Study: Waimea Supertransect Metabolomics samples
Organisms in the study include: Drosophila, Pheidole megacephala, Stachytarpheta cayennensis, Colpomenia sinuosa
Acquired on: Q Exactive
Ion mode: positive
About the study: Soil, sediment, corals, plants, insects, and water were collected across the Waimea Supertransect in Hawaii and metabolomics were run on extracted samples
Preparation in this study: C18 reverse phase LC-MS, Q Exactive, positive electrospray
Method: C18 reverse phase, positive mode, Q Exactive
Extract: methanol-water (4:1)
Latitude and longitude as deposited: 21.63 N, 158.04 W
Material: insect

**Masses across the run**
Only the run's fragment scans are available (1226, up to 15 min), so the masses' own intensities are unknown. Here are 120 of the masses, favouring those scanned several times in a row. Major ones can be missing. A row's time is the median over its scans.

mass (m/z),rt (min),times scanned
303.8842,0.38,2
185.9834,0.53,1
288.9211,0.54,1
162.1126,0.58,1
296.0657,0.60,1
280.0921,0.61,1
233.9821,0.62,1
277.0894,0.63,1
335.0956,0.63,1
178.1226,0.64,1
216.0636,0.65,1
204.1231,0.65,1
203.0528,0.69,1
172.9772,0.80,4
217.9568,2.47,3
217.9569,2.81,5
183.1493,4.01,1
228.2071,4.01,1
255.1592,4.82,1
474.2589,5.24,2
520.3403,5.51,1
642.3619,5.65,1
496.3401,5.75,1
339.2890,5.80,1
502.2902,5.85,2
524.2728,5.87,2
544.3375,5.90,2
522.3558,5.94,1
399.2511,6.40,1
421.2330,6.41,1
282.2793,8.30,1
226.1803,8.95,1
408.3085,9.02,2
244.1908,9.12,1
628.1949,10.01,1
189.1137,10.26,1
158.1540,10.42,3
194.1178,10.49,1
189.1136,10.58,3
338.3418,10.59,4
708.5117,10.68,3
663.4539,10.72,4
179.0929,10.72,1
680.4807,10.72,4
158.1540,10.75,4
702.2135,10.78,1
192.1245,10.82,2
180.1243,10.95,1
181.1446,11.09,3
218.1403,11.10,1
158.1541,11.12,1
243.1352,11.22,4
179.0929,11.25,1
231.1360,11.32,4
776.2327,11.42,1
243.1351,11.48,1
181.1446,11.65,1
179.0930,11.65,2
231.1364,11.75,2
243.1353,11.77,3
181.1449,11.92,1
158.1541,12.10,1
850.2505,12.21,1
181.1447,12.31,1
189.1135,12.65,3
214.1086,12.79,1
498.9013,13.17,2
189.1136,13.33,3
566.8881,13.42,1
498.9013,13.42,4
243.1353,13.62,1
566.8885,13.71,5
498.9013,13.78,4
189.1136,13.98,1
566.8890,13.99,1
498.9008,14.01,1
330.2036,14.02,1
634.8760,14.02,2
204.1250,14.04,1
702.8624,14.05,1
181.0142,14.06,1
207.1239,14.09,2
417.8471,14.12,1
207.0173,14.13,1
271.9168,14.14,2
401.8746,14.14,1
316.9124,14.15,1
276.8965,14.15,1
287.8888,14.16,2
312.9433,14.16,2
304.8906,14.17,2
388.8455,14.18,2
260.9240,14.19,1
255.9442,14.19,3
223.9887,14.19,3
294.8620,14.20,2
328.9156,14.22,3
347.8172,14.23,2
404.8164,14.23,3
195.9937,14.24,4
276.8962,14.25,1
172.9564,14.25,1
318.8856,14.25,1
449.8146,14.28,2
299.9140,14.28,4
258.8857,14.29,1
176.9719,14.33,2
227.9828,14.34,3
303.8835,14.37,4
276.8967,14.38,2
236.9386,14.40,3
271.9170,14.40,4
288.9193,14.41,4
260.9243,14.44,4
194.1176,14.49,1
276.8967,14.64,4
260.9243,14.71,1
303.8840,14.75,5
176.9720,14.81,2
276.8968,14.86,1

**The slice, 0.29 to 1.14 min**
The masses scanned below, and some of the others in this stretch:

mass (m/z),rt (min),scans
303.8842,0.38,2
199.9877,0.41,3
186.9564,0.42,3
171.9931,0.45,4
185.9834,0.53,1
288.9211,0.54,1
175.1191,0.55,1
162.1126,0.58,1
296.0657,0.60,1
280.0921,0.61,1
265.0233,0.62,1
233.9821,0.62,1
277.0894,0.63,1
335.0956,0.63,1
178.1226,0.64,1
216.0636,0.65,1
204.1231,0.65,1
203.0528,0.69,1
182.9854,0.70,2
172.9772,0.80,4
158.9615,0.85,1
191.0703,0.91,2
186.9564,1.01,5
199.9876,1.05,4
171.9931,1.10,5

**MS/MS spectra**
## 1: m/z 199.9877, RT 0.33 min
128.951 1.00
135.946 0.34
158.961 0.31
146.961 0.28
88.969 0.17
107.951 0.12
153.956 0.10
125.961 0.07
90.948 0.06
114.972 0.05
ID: Reads as inorganic or metal-containing ion. Estimated probability 0.80.

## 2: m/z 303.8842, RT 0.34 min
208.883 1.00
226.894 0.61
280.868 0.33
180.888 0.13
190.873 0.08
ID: Reads as inorganic or metal-containing ion. Estimated probability 0.80.

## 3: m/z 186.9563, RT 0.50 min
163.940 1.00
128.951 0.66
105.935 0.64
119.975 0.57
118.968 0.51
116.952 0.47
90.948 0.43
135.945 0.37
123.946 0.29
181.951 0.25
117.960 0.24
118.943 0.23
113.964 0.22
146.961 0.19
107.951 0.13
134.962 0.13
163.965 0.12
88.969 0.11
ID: Reads as inorganic or metal-containing ion. Estimated probability 0.80.

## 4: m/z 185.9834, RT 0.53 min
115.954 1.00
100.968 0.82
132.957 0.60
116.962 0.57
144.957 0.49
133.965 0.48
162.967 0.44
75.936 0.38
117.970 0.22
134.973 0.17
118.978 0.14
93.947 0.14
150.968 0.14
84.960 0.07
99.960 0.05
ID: Reads as inorganic or metal-containing ion. Estimated probability 0.80.

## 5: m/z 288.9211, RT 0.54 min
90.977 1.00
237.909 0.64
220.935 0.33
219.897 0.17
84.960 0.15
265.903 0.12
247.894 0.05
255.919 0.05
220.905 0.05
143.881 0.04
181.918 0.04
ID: Reads as inorganic or metal-containing ion. Estimated probability 0.80.

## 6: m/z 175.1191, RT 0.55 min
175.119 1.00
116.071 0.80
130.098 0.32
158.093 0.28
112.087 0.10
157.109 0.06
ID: [M+H]+ of C6H14N4O2, probably Arginine, NC(N)=NCCCC(N)C(=O)O. Estimated probability 0.89. Likely class: Carboxylic acids and derivatives.
Assigned peaks:
- m/z 175.119 precursor
- m/z 158.093 C6H12N3O2+ loss of NH3
- m/z 157.109 C6H13N4O+ loss of H2O
- m/z 130.098 C5H12N3O+ loss of CH3NO
- m/z 116.071 C5H10NO2+ (piece *CCCC(N)C(=O)O)
- m/z 112.087 C5H10N3+ loss of CH5NO2
Ranked candidates for C6H14N4O2 [M+H]+:
- 0.89 Arginine, NC(N)=NCCCC(N)C(=O)O
- 0.11 something else

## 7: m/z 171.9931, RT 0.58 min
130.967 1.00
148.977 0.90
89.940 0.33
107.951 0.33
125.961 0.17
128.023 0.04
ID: Reads as inorganic or metal-containing ion. Estimated probability 0.80.

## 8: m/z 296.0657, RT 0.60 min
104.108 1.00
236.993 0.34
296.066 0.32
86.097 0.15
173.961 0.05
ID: Tentatively Glycero-3-phosphocholine, C[N+](C)(C)CCOP(=O)([O-])OCC(O)CO (C8H20NO6P, [M+K]+). Estimated probability 0.70. Likely class: Glycerophospholipids.
Assigned peaks:
- m/z 296.066 precursor
- m/z 236.993 C5H11KO6P+ loss of C3H9N
- m/z 104.108 C5H14NO+
- m/z 86.097 C5H12N+
Ranked candidates for C8H20NO6P [M+K]+:
- 0.70 Glycero-3-phosphocholine, C[N+](C)(C)CCOP(=O)([O-])OCC(O)CO
- 0.30 something else

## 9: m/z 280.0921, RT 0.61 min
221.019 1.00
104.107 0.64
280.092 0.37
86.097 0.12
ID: Appears at about the same time as scan 8, and together they fit one molecule, C8H20NO6P, as [M+K]+ there and [M+Na]+ here. [M+Na]+ of C8H20NO6P: Glycero-3-phosphocholine, C[N+](C)(C)CCOP(=O)([O-])OCC(O)CO. Estimated probability 0.98. Likely class: Glycerophospholipids.
Assigned peaks:
- m/z 280.092 precursor
- m/z 221.019 C5H11NaO6P+ (piece *CCOP(=O)([O-])OCC(O)CO)
- m/z 104.107 C5H14NO+ choline
- m/z 86.097 C5H12N+
Ranked candidates for C8H20NO6P [M+Na]+:
- 0.98 Glycero-3-phosphocholine, C[N+](C)(C)CCOP(=O)([O-])OCC(O)CO
- 0.02 something else

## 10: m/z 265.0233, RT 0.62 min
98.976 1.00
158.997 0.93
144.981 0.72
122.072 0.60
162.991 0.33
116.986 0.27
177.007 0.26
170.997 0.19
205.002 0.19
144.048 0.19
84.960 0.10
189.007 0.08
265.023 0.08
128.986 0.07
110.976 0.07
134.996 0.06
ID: Probably not a sample metabolite as such: calcium adduct ion, CaC7H13O8+. This scan alone may not settle the call. Estimated probability 0.90.

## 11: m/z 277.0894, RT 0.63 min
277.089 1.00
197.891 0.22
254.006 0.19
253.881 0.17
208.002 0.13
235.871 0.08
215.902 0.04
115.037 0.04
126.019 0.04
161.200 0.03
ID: Ion formula C9H18NaO8+; adduct and structure open. Another ion of the same compound would help confirm this.

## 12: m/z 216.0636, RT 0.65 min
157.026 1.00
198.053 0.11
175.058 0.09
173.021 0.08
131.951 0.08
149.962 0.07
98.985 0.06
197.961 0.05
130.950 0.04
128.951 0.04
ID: [M+H]+ of C5H14NO6P, probably glycerol-3-phosphoethanolamine, NCCOP(=O)(O)OCC(O)CO. This scan alone may not settle the call. Estimated probability 0.78.
Assigned peaks:
- m/z 198.053 C5H13NO5P+ loss of H2O
- m/z 173.021 C3H10O6P+ loss of C2H5N
- m/z 157.026 C3H10O5P+ loss of C2H5NO
- m/z 98.985 H4O4P+
Ranked candidates for C5H14NO6P [M+H]+:
- 0.78 glycerol-3-phosphoethanolamine, NCCOP(=O)(O)OCC(O)CO
- 0.22 something else

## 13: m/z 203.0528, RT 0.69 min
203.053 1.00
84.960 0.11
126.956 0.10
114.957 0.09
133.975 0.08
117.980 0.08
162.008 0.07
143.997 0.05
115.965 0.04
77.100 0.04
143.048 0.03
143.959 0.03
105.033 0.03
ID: Tentative composition C6H12NaO6+. This scan alone may not settle the call.

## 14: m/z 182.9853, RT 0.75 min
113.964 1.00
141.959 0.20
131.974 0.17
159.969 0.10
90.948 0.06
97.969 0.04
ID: Reads as inorganic or metal-containing ion. Estimated probability 0.80.

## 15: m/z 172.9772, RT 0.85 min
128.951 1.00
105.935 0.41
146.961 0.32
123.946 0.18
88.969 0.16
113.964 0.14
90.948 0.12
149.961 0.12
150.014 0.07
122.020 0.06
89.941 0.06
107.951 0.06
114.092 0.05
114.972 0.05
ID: Reads as inorganic or metal-containing ion. Estimated probability 0.80.

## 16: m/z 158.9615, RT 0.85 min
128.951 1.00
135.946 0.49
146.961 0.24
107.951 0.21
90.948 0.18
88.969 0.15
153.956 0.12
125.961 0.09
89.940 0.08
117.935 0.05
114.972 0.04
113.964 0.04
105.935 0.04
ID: Reads as salt cluster ion. Estimated probability 0.80.

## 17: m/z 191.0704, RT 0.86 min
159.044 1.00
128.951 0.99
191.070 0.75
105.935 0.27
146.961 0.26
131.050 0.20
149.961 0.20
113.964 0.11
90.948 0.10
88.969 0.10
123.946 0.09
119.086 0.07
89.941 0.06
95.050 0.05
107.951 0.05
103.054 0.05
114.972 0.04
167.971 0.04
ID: Ion formula C11H11O3+; adduct and structure open.

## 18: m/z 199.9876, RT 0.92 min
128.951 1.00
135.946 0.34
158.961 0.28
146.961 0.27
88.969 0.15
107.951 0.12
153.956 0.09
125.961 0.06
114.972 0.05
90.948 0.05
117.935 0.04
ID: Reads as inorganic or metal-containing ion. Estimated probability 0.80.

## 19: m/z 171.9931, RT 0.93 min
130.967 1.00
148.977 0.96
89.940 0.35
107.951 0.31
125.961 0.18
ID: Reads as inorganic or metal-containing ion. Estimated probability 0.80.

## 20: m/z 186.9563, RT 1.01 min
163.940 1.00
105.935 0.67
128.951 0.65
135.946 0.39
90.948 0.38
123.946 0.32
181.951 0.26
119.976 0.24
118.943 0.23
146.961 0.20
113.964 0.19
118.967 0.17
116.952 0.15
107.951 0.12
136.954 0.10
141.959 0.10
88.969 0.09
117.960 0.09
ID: Reads as inorganic or metal-containing ion. Estimated probability 0.80.

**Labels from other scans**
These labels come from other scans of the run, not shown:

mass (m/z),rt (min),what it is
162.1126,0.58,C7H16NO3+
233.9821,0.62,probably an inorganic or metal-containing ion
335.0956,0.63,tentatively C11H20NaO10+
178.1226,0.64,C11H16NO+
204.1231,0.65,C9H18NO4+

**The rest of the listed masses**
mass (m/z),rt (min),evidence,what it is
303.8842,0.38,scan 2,probably an inorganic or metal-containing ion
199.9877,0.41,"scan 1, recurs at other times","probably an inorganic or metal-containing ion (perhaps background, or a peak's tail)"
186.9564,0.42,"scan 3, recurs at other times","probably an inorganic or metal-containing ion (perhaps background, or a peak's tail)"
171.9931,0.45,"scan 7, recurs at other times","probably an inorganic or metal-containing ion (perhaps background, or a peak's tail)"
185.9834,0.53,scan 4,probably an inorganic or metal-containing ion
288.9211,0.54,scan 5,probably an inorganic or metal-containing ion
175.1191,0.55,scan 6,"likely Arginine, C6H14N4O2 [M+H]+"
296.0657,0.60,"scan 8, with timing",probably [M+K]+ of the molecule that gives 280.0921 (Glycero-3-phosphocholine)
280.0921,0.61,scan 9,"Glycero-3-phosphocholine, C8H20NO6P [M+Na]+"
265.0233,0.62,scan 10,probably a calcium adduct ion
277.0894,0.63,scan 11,probably C9H18NaO8+
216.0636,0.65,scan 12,"likely glycerol-3-phosphoethanolamine, C5H14NO6P [M+H]+"
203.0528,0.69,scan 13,tentatively C6H12NaO6+
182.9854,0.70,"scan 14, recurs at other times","probably an inorganic or metal-containing ion (perhaps background, or a peak's tail)"
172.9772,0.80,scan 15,probably an inorganic or metal-containing ion
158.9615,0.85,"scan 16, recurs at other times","probably a salt cluster ion (perhaps background, or a peak's tail)"
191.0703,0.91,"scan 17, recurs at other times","probably C11H11O3+ (perhaps background, or a peak's tail)"
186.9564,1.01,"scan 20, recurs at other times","probably an inorganic or metal-containing ion (perhaps background, or a peak's tail)"
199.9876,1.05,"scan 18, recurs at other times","probably an inorganic or metal-containing ion (perhaps background, or a peak's tail)"
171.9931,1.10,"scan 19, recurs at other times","probably an inorganic or metal-containing ion (perhaps background, or a peak's tail)"

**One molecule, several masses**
- At 0.61 min, 2 masses probably come from one molecule, Glycero-3-phosphocholine (C8H20NO6P): 280.0921 [M+Na]+ and 296.0657 [M+K]+.